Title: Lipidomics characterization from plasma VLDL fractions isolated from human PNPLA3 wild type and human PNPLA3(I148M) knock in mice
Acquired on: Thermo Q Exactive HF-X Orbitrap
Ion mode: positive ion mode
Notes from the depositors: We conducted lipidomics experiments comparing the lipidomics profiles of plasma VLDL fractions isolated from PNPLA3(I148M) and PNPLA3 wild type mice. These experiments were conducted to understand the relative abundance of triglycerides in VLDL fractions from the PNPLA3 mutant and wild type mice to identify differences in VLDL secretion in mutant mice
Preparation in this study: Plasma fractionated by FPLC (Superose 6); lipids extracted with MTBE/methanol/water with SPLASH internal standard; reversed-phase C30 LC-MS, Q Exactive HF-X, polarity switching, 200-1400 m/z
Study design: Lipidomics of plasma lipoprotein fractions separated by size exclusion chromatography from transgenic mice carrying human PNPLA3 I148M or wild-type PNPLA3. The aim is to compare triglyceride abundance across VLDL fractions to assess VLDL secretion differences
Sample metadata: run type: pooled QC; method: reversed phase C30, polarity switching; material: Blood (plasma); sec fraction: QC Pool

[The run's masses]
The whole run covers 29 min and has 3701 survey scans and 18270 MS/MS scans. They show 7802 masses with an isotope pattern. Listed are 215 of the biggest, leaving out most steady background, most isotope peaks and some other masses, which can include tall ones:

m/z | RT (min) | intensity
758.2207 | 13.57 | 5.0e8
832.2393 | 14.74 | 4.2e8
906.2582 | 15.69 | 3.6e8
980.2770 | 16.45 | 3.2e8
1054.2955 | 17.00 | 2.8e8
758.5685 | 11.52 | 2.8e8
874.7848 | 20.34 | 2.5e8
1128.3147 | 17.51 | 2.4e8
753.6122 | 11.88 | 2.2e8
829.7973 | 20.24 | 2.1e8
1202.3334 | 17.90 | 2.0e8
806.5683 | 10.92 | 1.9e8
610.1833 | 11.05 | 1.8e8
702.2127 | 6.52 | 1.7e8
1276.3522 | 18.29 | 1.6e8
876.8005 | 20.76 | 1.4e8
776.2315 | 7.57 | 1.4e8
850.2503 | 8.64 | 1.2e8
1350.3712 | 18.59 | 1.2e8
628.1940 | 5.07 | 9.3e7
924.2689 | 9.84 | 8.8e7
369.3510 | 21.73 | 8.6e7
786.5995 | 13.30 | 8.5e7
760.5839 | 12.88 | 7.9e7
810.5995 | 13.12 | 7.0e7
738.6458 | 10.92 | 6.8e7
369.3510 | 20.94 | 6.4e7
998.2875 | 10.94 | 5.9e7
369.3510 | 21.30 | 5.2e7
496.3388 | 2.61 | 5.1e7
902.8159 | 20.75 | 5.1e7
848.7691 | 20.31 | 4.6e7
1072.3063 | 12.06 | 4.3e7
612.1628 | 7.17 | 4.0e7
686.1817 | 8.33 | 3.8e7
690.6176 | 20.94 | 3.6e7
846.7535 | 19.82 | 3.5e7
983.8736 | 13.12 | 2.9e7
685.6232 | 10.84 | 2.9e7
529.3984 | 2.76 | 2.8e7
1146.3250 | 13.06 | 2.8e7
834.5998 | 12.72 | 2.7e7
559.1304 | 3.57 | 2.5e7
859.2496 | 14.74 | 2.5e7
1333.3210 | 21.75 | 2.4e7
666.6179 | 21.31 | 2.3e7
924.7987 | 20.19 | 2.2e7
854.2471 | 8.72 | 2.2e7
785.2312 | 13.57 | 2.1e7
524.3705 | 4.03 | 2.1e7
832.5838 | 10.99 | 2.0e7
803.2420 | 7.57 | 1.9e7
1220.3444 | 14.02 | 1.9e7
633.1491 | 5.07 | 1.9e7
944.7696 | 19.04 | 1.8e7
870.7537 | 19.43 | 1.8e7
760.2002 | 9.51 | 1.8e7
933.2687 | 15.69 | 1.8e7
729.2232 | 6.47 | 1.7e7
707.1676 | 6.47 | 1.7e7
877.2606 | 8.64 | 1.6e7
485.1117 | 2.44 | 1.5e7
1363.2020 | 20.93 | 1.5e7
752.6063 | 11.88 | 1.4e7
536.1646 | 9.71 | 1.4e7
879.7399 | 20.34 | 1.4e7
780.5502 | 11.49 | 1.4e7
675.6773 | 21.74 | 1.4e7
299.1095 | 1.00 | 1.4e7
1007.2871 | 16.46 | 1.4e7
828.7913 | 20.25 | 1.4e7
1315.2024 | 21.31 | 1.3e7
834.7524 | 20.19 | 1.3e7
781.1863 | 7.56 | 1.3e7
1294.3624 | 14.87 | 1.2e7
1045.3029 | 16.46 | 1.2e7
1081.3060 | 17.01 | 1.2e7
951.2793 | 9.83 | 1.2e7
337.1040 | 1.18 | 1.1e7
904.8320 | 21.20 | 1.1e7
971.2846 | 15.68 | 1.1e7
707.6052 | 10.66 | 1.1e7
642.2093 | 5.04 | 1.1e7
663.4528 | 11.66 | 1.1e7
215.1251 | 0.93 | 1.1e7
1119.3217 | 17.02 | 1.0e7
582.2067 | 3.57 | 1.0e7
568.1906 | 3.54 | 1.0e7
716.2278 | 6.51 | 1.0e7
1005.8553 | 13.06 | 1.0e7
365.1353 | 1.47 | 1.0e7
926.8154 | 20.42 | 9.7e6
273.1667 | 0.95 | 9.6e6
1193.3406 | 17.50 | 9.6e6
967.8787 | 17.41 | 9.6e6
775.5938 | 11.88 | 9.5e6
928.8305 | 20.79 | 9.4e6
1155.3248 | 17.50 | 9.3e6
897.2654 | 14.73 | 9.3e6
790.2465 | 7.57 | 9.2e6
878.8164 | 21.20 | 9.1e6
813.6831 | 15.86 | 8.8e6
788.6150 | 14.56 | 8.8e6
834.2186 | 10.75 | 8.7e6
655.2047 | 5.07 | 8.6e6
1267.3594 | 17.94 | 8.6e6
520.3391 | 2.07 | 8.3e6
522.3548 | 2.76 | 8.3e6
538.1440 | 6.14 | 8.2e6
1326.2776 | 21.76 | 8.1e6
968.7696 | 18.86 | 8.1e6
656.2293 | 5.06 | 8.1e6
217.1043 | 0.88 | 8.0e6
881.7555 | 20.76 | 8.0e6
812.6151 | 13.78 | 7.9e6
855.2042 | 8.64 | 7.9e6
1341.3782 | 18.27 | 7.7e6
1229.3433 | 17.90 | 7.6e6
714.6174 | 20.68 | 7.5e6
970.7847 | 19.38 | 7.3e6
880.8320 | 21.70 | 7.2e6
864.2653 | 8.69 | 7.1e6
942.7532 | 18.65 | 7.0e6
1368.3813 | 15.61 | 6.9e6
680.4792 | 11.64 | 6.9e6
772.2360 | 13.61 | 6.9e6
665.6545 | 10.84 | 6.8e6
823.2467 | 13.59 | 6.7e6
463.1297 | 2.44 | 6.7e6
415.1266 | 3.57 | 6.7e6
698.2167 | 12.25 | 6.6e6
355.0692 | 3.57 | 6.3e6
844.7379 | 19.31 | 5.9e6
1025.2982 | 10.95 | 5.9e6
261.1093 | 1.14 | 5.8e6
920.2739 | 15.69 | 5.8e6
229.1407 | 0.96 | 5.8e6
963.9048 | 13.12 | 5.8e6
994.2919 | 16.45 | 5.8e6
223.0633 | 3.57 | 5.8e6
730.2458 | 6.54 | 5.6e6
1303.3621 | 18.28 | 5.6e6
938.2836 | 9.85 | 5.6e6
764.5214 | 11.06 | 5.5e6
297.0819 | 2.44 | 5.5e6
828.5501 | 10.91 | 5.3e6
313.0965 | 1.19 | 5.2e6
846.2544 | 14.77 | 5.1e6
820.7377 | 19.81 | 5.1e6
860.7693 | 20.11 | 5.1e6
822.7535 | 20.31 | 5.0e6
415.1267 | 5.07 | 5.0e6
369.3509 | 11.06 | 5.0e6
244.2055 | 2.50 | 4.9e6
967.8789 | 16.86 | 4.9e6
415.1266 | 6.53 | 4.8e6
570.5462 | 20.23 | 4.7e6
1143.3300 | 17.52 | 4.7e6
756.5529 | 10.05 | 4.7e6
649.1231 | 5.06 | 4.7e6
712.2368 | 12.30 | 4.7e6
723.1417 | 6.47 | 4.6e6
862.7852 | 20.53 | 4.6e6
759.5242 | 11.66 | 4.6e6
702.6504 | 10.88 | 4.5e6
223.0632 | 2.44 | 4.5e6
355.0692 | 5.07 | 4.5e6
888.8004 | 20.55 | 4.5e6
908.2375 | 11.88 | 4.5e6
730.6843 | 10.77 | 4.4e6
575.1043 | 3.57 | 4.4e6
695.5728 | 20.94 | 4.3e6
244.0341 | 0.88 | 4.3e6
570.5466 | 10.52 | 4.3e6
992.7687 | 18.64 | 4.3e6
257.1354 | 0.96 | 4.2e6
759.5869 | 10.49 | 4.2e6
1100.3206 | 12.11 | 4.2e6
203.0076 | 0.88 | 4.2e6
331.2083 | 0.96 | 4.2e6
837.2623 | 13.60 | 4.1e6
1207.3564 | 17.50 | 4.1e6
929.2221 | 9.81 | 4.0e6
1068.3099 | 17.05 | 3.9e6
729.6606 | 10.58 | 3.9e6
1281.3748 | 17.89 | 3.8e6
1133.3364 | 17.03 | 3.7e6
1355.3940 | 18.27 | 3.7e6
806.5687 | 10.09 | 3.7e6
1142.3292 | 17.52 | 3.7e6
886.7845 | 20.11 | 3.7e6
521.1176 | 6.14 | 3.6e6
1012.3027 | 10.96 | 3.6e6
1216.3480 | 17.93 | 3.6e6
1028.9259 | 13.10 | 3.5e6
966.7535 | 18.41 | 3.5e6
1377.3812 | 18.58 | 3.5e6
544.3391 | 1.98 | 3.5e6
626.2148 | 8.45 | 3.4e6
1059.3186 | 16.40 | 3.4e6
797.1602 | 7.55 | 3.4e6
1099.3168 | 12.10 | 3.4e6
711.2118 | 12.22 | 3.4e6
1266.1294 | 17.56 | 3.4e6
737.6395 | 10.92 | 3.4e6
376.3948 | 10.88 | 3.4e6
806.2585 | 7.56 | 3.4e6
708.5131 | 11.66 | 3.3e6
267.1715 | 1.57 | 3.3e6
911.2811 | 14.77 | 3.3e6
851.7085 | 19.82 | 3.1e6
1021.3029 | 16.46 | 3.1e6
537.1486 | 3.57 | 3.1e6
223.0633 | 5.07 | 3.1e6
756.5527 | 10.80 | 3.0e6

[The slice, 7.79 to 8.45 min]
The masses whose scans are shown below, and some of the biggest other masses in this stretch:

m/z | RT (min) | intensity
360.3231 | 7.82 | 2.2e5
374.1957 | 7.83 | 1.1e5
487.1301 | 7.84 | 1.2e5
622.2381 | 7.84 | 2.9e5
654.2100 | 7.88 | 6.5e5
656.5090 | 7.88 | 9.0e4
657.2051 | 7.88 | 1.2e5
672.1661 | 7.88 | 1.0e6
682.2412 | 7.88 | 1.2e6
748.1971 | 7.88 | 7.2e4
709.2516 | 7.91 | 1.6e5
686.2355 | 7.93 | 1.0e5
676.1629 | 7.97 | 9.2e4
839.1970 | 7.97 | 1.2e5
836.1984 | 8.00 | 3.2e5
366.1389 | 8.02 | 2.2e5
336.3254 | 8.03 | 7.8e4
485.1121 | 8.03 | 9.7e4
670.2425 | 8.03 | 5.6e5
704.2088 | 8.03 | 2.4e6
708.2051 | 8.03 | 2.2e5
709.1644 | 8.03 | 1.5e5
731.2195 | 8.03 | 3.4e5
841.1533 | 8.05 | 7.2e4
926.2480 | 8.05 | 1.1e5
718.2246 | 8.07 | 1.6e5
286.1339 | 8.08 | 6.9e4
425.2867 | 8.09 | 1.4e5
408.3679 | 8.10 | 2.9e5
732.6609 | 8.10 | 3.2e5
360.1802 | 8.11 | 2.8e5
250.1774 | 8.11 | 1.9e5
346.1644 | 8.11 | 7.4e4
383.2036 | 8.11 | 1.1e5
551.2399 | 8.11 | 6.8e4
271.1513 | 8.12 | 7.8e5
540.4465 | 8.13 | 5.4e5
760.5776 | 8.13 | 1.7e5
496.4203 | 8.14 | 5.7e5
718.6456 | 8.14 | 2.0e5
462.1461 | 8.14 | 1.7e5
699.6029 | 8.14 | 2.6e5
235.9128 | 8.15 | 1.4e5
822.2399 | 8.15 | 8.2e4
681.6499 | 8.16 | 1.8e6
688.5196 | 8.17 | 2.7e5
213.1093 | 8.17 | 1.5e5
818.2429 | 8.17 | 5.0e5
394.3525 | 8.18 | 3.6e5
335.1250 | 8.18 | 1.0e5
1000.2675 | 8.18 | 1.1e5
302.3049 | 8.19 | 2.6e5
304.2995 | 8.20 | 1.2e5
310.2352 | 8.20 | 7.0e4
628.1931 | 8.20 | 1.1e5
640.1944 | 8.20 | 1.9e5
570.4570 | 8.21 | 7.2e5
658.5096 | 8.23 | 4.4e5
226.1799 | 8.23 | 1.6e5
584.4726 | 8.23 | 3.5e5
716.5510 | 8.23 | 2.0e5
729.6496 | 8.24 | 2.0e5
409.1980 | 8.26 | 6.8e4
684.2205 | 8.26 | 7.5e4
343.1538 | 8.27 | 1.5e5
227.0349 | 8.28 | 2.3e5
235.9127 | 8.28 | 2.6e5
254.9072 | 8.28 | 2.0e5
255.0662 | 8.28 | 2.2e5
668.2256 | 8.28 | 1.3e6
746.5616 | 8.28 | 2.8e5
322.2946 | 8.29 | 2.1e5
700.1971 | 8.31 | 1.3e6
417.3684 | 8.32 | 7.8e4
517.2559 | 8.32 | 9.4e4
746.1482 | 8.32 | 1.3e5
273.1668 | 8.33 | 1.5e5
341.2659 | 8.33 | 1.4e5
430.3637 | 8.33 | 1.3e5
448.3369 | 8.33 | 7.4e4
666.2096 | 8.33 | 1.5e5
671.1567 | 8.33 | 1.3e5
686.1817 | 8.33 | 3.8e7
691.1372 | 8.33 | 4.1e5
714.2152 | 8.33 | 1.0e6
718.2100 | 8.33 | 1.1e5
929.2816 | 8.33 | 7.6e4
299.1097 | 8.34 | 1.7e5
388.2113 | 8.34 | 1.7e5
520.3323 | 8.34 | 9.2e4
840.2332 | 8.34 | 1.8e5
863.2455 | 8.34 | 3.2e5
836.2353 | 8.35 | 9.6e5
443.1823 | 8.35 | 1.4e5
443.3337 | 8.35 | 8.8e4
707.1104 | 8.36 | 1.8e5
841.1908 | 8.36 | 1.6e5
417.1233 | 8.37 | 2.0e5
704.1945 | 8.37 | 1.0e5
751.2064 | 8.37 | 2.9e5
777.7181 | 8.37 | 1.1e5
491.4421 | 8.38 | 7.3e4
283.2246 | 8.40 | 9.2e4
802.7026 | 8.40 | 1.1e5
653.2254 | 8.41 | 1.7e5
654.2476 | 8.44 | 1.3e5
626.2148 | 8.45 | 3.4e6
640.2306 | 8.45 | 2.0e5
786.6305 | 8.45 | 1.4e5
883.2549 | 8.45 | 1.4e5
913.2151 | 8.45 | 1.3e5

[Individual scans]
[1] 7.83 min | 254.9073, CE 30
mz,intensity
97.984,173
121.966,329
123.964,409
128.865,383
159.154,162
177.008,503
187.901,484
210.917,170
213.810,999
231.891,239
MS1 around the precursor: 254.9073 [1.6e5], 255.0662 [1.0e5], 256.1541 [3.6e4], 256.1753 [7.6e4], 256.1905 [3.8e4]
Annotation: Reads as inorganic or metal-containing ion. The spectrum may be mixed.

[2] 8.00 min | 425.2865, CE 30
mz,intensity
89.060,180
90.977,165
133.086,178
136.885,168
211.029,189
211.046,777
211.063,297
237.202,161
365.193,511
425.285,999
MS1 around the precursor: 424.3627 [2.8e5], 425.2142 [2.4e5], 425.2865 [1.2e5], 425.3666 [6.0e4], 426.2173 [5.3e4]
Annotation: Fragments with one fitting formula: 133.086 C6H13O3+, 89.060 C4H9O2+. Often a marker: 133.086 (polyethylene glycol unit), 89.060 (polyethylene glycol unit); isomers are possible. No confident formula. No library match. The spectrum may be mixed.

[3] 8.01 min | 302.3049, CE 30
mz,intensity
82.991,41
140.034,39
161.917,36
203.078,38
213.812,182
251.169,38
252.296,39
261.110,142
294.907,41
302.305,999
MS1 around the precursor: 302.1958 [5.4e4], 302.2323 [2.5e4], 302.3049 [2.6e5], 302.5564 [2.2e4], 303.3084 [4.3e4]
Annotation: Tentative composition C18H40NO2+.

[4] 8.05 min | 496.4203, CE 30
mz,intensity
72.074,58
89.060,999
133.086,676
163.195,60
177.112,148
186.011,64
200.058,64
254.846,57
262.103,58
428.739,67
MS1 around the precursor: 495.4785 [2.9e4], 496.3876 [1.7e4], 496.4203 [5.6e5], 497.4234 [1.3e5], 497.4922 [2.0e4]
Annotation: [M+NH4]+ of C26H54O7; a weak lead is 3,6,9,12,15,18-Hexaoxadotriacontan-1-ol, CCCCCCCCCCCCCCOCCOCCOCCOCCOCCOCCO or something close to it. Likely class: Organooxygen compounds.
Ranked candidates for C26H54O7 [M+NH4]+: 3,6,9,12,15,18-Hexaoxadotriacontan-1-ol, CCCCCCCCCCCCCCOCCOCCOCCOCCOCCOCCO 28%; other 72%

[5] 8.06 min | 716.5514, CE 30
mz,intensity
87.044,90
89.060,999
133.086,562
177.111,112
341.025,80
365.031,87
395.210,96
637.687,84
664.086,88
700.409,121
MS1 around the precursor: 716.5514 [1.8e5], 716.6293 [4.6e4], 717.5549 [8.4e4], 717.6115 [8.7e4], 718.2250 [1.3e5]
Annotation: [M+NH4]+ of C36H74O12; a weak lead is CCCCCCCCCCCCCCOCCOCCOCCOCCOCCOCCOCCOCCOCCOCCOCCO or something close to it. Likely class: Organooxygen compounds.
Ranked candidates for C36H74O12 [M+NH4]+: CCCCCCCCCCCCCCOCCOCCOCCOCCOCCOCCOCCOCCOCCOCCOCCO 35%; other 65%
Peak formulas, by exact mass: 87.044 C4H7O2+; 89.060 C4H9O2+; 133.086 C6H13O3+; 177.111 C8H17O4+

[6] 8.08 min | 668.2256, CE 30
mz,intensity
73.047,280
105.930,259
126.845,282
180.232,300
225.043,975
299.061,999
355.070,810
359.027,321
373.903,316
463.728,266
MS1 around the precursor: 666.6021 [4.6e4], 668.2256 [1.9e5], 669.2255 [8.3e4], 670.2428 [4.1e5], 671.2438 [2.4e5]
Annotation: Reads as siloxane background ion. This scan alone may not settle the call.

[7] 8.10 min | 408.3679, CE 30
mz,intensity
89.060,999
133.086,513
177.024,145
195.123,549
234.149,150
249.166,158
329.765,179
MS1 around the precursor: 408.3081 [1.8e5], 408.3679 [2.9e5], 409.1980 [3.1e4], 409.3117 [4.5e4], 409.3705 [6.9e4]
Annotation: [M+NH4]+ of C22H46O5; a weak lead is 2-[2-[2-(2-tetradecoxyethoxy)ethoxy]ethoxy]ethanol, CCCCCCCCCCCCCCOCCOCCOCCOCCO or something close to it. Likely class: Organooxygen compounds.
Ranked candidates for C22H46O5 [M+NH4]+: 2-[2-[2-(2-tetradecoxyethoxy)ethoxy]ethoxy]ethanol, CCCCCCCCCCCCCCOCCOCCOCCOCCO 37%; other 63%
Peak formulas, by exact mass: 195.123 C8H19O5+

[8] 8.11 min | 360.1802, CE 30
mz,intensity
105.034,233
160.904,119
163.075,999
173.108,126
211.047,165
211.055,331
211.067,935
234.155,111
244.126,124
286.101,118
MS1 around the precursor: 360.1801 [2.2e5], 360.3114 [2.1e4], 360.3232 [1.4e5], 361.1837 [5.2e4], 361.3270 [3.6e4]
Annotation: Tentative composition C20H26NO5+. This scan alone may not settle the call. Some main peaks are unassigned, so the spectrum may be mixed.

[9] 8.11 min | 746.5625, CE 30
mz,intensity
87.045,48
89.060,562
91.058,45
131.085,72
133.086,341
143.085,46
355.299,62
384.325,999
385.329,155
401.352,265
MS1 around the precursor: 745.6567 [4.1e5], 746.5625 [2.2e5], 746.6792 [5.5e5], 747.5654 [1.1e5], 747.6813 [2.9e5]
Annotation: Tentative composition C37H80NO13+. The call may need more than this one scan. The spectrum may be mixed.
Peak formulas, by exact mass: 87.045 C4H7O2+; 89.060 C4H9O2+; 131.085 C10H11+; 133.086 C6H13O3+; 143.085 C11H11+; 355.299 C25H39O+

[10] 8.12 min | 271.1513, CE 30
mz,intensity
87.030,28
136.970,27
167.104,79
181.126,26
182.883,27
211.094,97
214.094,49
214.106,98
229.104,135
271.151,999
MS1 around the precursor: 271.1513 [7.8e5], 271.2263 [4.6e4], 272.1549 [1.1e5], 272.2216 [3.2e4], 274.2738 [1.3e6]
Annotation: Precursor loses C3H6 to 229.104. No confident formula. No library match.

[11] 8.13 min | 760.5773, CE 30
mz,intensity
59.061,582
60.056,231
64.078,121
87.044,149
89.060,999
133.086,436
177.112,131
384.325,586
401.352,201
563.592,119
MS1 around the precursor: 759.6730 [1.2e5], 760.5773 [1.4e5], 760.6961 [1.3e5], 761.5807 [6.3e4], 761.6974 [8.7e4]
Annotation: Tentative composition C38H82NO13+.
Ranked candidates for C38H78O13 [M+NH4]+: CCCCCCCCCCCCCCOCCOCCOCCOCCOCCOCCOCCOCCOCCOCCOCCOCCO 10%; other 90%
Peak formulas, by exact mass: 87.044 C4H7O2+; 89.060 C4H9O2+; 133.086 C6H13O3+; 177.112 C8H17O4+

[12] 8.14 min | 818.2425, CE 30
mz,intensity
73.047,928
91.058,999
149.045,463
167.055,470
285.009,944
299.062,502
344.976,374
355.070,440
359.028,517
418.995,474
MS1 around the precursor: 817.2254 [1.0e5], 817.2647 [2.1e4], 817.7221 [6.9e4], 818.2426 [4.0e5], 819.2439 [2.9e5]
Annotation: Fragments with one fitting formula: 149.045 C5H9O5+. No confident formula. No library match.

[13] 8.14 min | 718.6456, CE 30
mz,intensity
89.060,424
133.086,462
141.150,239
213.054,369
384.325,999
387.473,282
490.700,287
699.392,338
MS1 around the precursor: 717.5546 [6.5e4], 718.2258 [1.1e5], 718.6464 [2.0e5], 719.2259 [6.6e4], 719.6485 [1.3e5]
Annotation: Fragments with one fitting formula: 133.086 C6H13O3+, 89.060 C4H9O2+. Often a marker: 133.086 (polyethylene glycol unit), 89.060 (polyethylene glycol unit); isomers are possible. No confident formula. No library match.

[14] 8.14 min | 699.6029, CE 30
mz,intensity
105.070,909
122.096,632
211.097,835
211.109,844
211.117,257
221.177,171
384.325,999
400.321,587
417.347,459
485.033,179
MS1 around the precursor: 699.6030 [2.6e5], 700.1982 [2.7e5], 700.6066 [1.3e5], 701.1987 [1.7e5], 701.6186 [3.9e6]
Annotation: Fragments with one fitting formula: 122.096 C8H12N+, 105.070 C8H9+. No confident formula. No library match.

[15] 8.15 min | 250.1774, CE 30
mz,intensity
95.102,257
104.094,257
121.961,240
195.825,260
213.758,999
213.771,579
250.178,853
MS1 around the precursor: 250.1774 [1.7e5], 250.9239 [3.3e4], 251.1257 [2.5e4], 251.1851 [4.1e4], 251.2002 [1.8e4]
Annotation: The ion is C13H25NNaO2+. This ion alone may not settle the call. Some main peaks are unassigned, so the spectrum may be mixed.

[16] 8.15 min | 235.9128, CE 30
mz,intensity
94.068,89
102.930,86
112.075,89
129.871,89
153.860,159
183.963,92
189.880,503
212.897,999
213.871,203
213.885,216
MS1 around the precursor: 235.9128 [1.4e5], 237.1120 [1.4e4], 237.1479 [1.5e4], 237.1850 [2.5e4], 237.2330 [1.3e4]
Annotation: Reads as inorganic or metal-containing ion.

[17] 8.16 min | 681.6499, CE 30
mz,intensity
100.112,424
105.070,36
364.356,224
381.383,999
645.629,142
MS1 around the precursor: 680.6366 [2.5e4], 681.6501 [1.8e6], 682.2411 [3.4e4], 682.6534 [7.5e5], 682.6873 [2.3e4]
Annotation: The ion is C42H85N2O4+.

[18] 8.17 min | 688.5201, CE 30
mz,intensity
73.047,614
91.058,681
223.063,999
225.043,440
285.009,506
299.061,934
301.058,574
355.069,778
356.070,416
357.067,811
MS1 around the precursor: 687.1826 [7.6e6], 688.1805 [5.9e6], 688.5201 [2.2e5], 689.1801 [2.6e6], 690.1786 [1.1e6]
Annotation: No confident formula. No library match. The spectrum may be mixed.

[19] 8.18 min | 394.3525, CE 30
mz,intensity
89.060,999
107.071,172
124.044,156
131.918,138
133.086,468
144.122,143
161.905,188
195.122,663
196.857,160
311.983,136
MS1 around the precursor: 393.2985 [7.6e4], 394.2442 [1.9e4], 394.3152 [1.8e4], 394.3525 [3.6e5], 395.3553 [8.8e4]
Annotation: Tentative composition C21H48NO5+. The call may need more than this one scan.
Ranked candidates for C21H44O5 [M+NH4]+: 2-[2-[2-(2-tridecoxyethoxy)ethoxy]ethoxy]ethanol, CCCCCCCCCCCCCOCCOCCOCCOCCO 11%; other 89%
Peak formulas, by exact mass: 107.071 C4H11O3+; 195.122 C8H19O5+

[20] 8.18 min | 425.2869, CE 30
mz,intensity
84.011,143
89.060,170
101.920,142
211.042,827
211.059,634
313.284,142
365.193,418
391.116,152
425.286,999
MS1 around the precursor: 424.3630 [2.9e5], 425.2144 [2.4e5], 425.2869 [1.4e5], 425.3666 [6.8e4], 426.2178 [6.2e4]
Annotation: The ion is C22H42NaO6+. This ion alone may not settle the call. The spectrum may be mixed.

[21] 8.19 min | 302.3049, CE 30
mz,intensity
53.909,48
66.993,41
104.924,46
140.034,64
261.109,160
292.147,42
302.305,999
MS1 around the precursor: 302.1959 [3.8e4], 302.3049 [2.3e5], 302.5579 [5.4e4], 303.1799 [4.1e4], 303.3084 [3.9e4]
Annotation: Tentative composition C18H40NO2+.

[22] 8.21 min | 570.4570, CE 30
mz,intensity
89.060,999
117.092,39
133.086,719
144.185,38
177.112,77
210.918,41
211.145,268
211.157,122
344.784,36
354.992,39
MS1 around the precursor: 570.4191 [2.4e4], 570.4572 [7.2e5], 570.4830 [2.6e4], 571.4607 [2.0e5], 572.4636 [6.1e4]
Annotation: C29H64NO9+; most likely C29H60O9 as [M+NH4]+. No structure assigned. Likely class: Organooxygen compounds.
Peak formulas, by exact mass: 89.060 C4H9O2+; 133.086 C6H13O3+; 177.112 C8H17O4+

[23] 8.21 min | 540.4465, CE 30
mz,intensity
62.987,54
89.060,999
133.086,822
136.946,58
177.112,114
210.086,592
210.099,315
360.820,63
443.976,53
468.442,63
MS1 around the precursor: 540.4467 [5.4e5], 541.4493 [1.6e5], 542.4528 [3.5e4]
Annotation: Tentative composition C28H62NO8+. The call may need more than this one scan.
Ranked candidates for C28H58O8 [M+NH4]+: Poly THF n7, OCCCCOCCCCOCCCCOCCCCOCCCCOCCCCOCCCCO 16%; other 84%

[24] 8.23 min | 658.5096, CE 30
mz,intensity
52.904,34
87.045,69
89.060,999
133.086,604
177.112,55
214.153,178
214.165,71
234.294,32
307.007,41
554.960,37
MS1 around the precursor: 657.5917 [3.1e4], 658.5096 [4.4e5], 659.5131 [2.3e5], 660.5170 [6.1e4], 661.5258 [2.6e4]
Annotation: C33H72NO11+; most likely C33H68O11 as [M+NH4]+. No structure assigned. Likely class: Organooxygen compounds.
Ranked candidates for C33H68O11 [M+NH4]+: C13-Alcohol-10-ethoxylate, CCCCCCCCCCCCCOCCOCCOCCOCCOCCOCCOCCOCCOCCOCCO 15%; CCCCCCCCCCCC(C)OCCOCCOCCOCCOCCOCCOCCOCCOCCOCCO 15%; CC(C)CCCCCCCCCCOCCOCCOCCOCCOCCOCCOCCOCCOCCOCCO 5%; other 65%
Peak formulas, by exact mass: 87.045 C4H7O2+; 89.060 C4H9O2+; 133.086 C6H13O3+; 177.112 C8H17O4+

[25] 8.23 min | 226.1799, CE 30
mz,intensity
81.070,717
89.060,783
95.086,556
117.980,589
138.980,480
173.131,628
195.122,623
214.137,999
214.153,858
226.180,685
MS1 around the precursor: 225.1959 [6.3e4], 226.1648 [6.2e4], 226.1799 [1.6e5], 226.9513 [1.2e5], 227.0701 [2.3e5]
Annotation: Tentative composition C13H24NO2+. The call may need more than this one scan. Some main peaks are unassigned, so the spectrum may be mixed.

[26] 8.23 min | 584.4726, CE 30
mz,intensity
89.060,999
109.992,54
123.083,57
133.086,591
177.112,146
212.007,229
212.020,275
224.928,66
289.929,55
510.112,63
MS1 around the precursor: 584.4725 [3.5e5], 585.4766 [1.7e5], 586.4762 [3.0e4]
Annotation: [M+NH4]+ of C30H62O9; a weak lead is CCCCCCCCCCCCCCOCCOCCOCCOCCOCCOCCOCCOCCO or something close to it. Likely class: Organooxygen compounds.
Ranked candidates for C30H62O9 [M+NH4]+: CCCCCCCCCCCCCCOCCOCCOCCOCCOCCOCCOCCOCCO 44%; other 56%
Peak formulas, by exact mass: 89.060 C4H9O2+; 133.086 C6H13O3+; 177.112 C8H17O4+

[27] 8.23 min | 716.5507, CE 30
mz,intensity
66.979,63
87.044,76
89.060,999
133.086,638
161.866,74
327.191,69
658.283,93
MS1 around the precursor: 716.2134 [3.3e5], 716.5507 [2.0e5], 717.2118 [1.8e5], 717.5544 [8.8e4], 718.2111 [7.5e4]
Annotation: C36H78NO12+; most likely C36H74O12 as [M+NH4]+. No structure assigned. Likely class: Organooxygen compounds. The spectrum may be mixed.
Ranked candidates for C36H74O12 [M+NH4]+: CCCCCCCCCCCCCCOCCOCCOCCOCCOCCOCCOCCOCCOCCOCCOCCO 27%; other 73%
Peak formulas, by exact mass: 87.044 C4H7O2+; 89.060 C4H9O2+; 133.086 C6H13O3+

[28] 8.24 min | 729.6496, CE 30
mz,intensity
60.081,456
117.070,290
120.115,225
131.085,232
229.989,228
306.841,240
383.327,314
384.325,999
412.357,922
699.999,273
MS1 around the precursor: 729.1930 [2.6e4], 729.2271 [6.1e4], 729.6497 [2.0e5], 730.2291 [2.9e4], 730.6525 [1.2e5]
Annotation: Fragments with one fitting formula: 131.085 C10H11+, 117.070 C9H9+. No confident formula. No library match.

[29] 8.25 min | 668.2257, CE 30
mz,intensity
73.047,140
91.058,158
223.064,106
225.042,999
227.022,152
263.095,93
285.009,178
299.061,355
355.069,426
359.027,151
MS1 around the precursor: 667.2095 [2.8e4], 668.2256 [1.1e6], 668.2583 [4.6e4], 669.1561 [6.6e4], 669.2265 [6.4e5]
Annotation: Reads as siloxane background ion.

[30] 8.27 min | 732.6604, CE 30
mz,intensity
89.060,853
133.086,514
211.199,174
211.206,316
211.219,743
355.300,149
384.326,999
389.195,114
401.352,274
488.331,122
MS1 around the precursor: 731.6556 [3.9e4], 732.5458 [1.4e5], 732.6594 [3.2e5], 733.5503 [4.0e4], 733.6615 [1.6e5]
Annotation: Fragments with one fitting formula: 133.086 C6H13O3+, 89.060 C4H9O2+. Often a marker: 133.086 (polyethylene glycol unit), 89.060 (polyethylene glycol unit); isomers are possible. No confident formula. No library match.

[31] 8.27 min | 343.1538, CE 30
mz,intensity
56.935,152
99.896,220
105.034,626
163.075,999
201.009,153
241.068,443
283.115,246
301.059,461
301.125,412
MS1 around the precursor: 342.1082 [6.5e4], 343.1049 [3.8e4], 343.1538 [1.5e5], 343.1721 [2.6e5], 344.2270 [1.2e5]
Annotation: [M+H]+ of C20H22O5; a weak lead is Di(propylene glycol) dibenzoate, CC(COCC(C)OC(=O)c1ccccc1)OC(=O)c1ccccc1 or something close to it. The spectrum may be mixed.

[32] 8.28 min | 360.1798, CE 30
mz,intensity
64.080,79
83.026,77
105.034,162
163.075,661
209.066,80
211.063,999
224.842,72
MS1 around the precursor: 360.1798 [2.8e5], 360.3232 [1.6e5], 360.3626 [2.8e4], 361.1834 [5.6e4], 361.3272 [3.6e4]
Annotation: Tentative composition C20H26NO5+. This scan alone may not settle the call.
Peak formulas, by exact mass: 105.034 C7H5O+; 163.075 C10H11O2+; 211.063 C13H9NO2+•

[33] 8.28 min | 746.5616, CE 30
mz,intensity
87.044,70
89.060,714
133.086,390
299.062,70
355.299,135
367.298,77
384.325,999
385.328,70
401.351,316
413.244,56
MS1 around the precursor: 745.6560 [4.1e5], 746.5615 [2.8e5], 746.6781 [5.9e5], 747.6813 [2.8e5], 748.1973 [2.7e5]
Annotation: Fragments with one fitting formula: 133.086 C6H13O3+, 89.060 C4H9O2+, 87.044 C4H7O2+. Often a marker: 133.086 (polyethylene glycol unit), 89.060 (polyethylene glycol unit); isomers are possible. No confident formula. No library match. The spectrum may be mixed.

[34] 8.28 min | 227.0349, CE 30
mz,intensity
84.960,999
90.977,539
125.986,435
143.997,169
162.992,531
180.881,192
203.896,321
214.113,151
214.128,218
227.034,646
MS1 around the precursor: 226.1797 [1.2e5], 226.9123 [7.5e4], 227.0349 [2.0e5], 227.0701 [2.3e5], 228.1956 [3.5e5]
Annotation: Reads as inorganic or metal-containing ion. The spectrum may be mixed.

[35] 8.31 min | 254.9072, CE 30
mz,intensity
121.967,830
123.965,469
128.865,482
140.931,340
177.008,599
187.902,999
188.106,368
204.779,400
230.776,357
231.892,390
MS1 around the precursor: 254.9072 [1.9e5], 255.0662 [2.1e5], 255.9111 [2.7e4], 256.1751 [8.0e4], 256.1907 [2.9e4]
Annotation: Reads as inorganic or metal-containing ion. The spectrum may be mixed.

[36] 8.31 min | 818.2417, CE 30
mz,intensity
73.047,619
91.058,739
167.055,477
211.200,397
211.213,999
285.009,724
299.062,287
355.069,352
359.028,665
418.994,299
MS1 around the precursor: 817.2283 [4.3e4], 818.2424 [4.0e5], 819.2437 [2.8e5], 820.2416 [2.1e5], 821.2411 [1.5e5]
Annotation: No confident formula. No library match.

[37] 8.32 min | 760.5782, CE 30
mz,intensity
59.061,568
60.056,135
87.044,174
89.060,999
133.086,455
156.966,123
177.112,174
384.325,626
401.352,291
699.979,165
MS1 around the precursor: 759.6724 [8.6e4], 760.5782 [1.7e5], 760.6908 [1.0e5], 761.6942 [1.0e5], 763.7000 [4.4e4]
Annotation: Tentative composition C38H82NO13+.
Ranked candidates for C38H78O13 [M+NH4]+: CCCCCCCCCCCCCCOCCOCCOCCOCCOCCOCCOCCOCCOCCOCCOCCOCCO 10%; other 90%
Peak formulas, by exact mass: 87.044 C4H7O2+; 89.060 C4H9O2+; 133.086 C6H13O3+; 177.112 C8H17O4+

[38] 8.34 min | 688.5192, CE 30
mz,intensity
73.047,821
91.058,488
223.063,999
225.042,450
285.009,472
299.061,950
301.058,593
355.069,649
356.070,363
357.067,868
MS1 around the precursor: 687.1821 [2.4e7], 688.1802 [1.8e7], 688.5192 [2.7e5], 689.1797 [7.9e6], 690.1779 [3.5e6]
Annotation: No confident formula. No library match. The spectrum may be mixed.

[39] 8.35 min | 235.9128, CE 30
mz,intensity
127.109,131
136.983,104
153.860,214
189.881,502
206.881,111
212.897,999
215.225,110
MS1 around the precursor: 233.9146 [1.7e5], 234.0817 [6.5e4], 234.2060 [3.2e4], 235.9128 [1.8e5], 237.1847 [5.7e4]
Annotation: Reads as inorganic or metal-containing ion.

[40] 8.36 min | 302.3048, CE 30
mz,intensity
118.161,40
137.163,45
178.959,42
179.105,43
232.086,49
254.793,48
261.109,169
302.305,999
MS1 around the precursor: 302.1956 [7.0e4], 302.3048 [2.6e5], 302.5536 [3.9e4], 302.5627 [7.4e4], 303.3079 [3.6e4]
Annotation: Tentative composition C18H40NO2+.

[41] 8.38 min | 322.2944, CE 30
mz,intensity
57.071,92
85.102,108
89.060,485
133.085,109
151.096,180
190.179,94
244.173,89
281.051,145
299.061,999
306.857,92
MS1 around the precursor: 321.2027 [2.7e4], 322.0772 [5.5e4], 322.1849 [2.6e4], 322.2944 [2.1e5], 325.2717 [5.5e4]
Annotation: Fragments with one fitting formula: 151.096 C6H15O4+, 89.060 C4H9O2+, 85.102 C6H13+. Often a marker: 89.060 (polyethylene glycol unit); isomers are possible. No confident formula. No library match.

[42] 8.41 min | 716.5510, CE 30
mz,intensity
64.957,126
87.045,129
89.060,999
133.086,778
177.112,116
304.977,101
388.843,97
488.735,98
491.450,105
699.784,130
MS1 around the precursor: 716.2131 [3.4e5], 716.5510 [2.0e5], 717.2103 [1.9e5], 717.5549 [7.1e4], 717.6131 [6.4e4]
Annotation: [M+NH4]+ of C36H74O12; a weak lead is CCCCCCCCCCCCCCOCCOCCOCCOCCOCCOCCOCCOCCOCCOCCOCCO or something close to it. Likely class: Organooxygen compounds. The spectrum may be mixed.
Ranked candidates for C36H74O12 [M+NH4]+: CCCCCCCCCCCCCCOCCOCCOCCOCCOCCOCCOCCOCCOCCOCCOCCO 35%; other 65%
Peak formulas, by exact mass: 87.045 C4H7O2+; 89.060 C4H9O2+; 133.086 C6H13O3+; 177.112 C8H17O4+

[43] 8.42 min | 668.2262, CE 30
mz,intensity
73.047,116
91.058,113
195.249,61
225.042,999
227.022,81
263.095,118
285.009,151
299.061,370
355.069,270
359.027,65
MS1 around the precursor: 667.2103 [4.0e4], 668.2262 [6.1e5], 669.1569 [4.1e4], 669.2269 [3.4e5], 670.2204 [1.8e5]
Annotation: Reads as siloxane background ion.

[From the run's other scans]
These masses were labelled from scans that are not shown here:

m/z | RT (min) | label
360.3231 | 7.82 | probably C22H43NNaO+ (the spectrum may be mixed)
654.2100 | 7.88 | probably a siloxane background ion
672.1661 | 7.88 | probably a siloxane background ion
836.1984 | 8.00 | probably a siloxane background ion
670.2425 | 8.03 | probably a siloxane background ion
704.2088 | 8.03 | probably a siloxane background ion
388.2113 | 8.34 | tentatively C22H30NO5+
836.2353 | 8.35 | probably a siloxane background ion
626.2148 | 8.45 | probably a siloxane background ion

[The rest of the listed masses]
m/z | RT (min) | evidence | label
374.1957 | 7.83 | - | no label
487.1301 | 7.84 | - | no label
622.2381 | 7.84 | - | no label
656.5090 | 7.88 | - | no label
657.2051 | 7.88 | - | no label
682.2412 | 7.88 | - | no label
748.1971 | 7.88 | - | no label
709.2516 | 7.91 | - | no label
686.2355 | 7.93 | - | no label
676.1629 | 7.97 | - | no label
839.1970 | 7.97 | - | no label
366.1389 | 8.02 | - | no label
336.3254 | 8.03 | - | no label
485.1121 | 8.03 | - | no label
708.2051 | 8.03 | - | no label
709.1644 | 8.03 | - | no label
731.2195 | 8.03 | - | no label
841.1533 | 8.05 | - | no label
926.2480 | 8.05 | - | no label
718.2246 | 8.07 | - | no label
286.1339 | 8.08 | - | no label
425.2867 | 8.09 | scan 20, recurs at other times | probably C22H42NaO6+ (the spectrum may be mixed) (perhaps background, or a peak's tail)
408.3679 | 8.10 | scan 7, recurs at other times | tentatively 2-[2-[2-(2-tetradecoxyethoxy)ethoxy]ethoxy]ethanol or an isomer, C22H46O5 [M+NH4]+, usually a lab contaminant (perhaps background, or a peak's tail)
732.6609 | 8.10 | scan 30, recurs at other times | no label (perhaps background, or a peak's tail)
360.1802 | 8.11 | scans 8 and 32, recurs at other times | tentatively C20H26NO5+ (the spectrum may be mixed) (perhaps background, or a peak's tail)
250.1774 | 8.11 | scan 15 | probably C13H25NNaO2+ (the spectrum may be mixed)
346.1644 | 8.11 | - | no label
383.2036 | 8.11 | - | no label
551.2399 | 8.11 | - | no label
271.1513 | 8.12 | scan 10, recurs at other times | no label (perhaps background, or a peak's tail)
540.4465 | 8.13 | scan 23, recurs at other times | tentatively C28H62NO8+ (perhaps background, or a peak's tail)
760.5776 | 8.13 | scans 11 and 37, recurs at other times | tentatively C38H82NO13+ (perhaps background, or a peak's tail)
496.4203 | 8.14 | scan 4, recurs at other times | tentatively 3,6,9,12,15,18-Hexaoxadotriacontan-1-ol or an isomer, C26H54O7 [M+NH4]+, usually a lab contaminant (perhaps background, or a peak's tail)
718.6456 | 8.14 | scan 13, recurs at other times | no label (perhaps background, or a peak's tail)
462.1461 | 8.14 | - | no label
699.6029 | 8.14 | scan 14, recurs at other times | no label (perhaps background, or a peak's tail)
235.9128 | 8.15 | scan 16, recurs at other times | probably an inorganic or metal-containing ion (perhaps background, or a peak's tail)
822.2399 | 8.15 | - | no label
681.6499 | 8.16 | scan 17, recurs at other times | probably C42H85N2O4+ (perhaps background, or a peak's tail)
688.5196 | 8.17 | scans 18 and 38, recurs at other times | no label (perhaps background, or a peak's tail)
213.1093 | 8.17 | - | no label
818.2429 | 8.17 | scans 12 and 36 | no label
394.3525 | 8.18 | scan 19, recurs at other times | tentatively C21H48NO5+ (perhaps background, or a peak's tail)
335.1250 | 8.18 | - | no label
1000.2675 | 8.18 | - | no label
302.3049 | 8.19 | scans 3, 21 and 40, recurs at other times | tentatively C18H40NO2+ (perhaps background, or a peak's tail)
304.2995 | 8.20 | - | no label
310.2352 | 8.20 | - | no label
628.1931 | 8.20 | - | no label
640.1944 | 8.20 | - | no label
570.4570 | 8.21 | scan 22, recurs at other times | probably C29H60O9 [M+NH4]+ (perhaps background, or a peak's tail)
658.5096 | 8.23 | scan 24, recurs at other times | probably C33H68O11 [M+NH4]+ (perhaps background, or a peak's tail)
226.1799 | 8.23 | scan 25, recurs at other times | tentatively C13H24NO2+ (the spectrum may be mixed) (perhaps background, or a peak's tail)
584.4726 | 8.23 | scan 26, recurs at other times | tentatively CCCCCCCCCCCCCCOCCOCCOCCOCCOCCOCCOCCOCCO or an isomer, C30H62O9 [M+NH4]+, usually a lab contaminant (perhaps background, or a peak's tail)
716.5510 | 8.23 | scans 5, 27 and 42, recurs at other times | tentatively CCCCCCCCCCCCCCOCCOCCOCCOCCOCCOCCOCCOCCOCCOCCOCCO or an isomer, C36H74O12 [M+NH4]+, usually a lab contaminant (perhaps background, or a peak's tail)
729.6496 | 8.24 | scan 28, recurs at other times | no label (perhaps background, or a peak's tail)
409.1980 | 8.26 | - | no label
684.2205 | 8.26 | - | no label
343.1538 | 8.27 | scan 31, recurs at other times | tentatively Di(propylene glycol) dibenzoate or an isomer, C20H22O5 [M+H]+ (the spectrum may be mixed), usually a lab contaminant (perhaps background, or a peak's tail)
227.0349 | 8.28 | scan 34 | probably an inorganic or metal-containing ion
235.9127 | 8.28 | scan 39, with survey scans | probably an isotope peak of 233.9145
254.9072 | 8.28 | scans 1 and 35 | probably an inorganic or metal-containing ion
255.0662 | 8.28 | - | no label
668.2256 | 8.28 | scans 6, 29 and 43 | probably a siloxane background ion
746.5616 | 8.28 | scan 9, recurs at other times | tentatively C37H80NO13+ (the spectrum may be mixed) (perhaps background, or a peak's tail)
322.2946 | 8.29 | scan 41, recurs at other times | no label (perhaps background, or a peak's tail)
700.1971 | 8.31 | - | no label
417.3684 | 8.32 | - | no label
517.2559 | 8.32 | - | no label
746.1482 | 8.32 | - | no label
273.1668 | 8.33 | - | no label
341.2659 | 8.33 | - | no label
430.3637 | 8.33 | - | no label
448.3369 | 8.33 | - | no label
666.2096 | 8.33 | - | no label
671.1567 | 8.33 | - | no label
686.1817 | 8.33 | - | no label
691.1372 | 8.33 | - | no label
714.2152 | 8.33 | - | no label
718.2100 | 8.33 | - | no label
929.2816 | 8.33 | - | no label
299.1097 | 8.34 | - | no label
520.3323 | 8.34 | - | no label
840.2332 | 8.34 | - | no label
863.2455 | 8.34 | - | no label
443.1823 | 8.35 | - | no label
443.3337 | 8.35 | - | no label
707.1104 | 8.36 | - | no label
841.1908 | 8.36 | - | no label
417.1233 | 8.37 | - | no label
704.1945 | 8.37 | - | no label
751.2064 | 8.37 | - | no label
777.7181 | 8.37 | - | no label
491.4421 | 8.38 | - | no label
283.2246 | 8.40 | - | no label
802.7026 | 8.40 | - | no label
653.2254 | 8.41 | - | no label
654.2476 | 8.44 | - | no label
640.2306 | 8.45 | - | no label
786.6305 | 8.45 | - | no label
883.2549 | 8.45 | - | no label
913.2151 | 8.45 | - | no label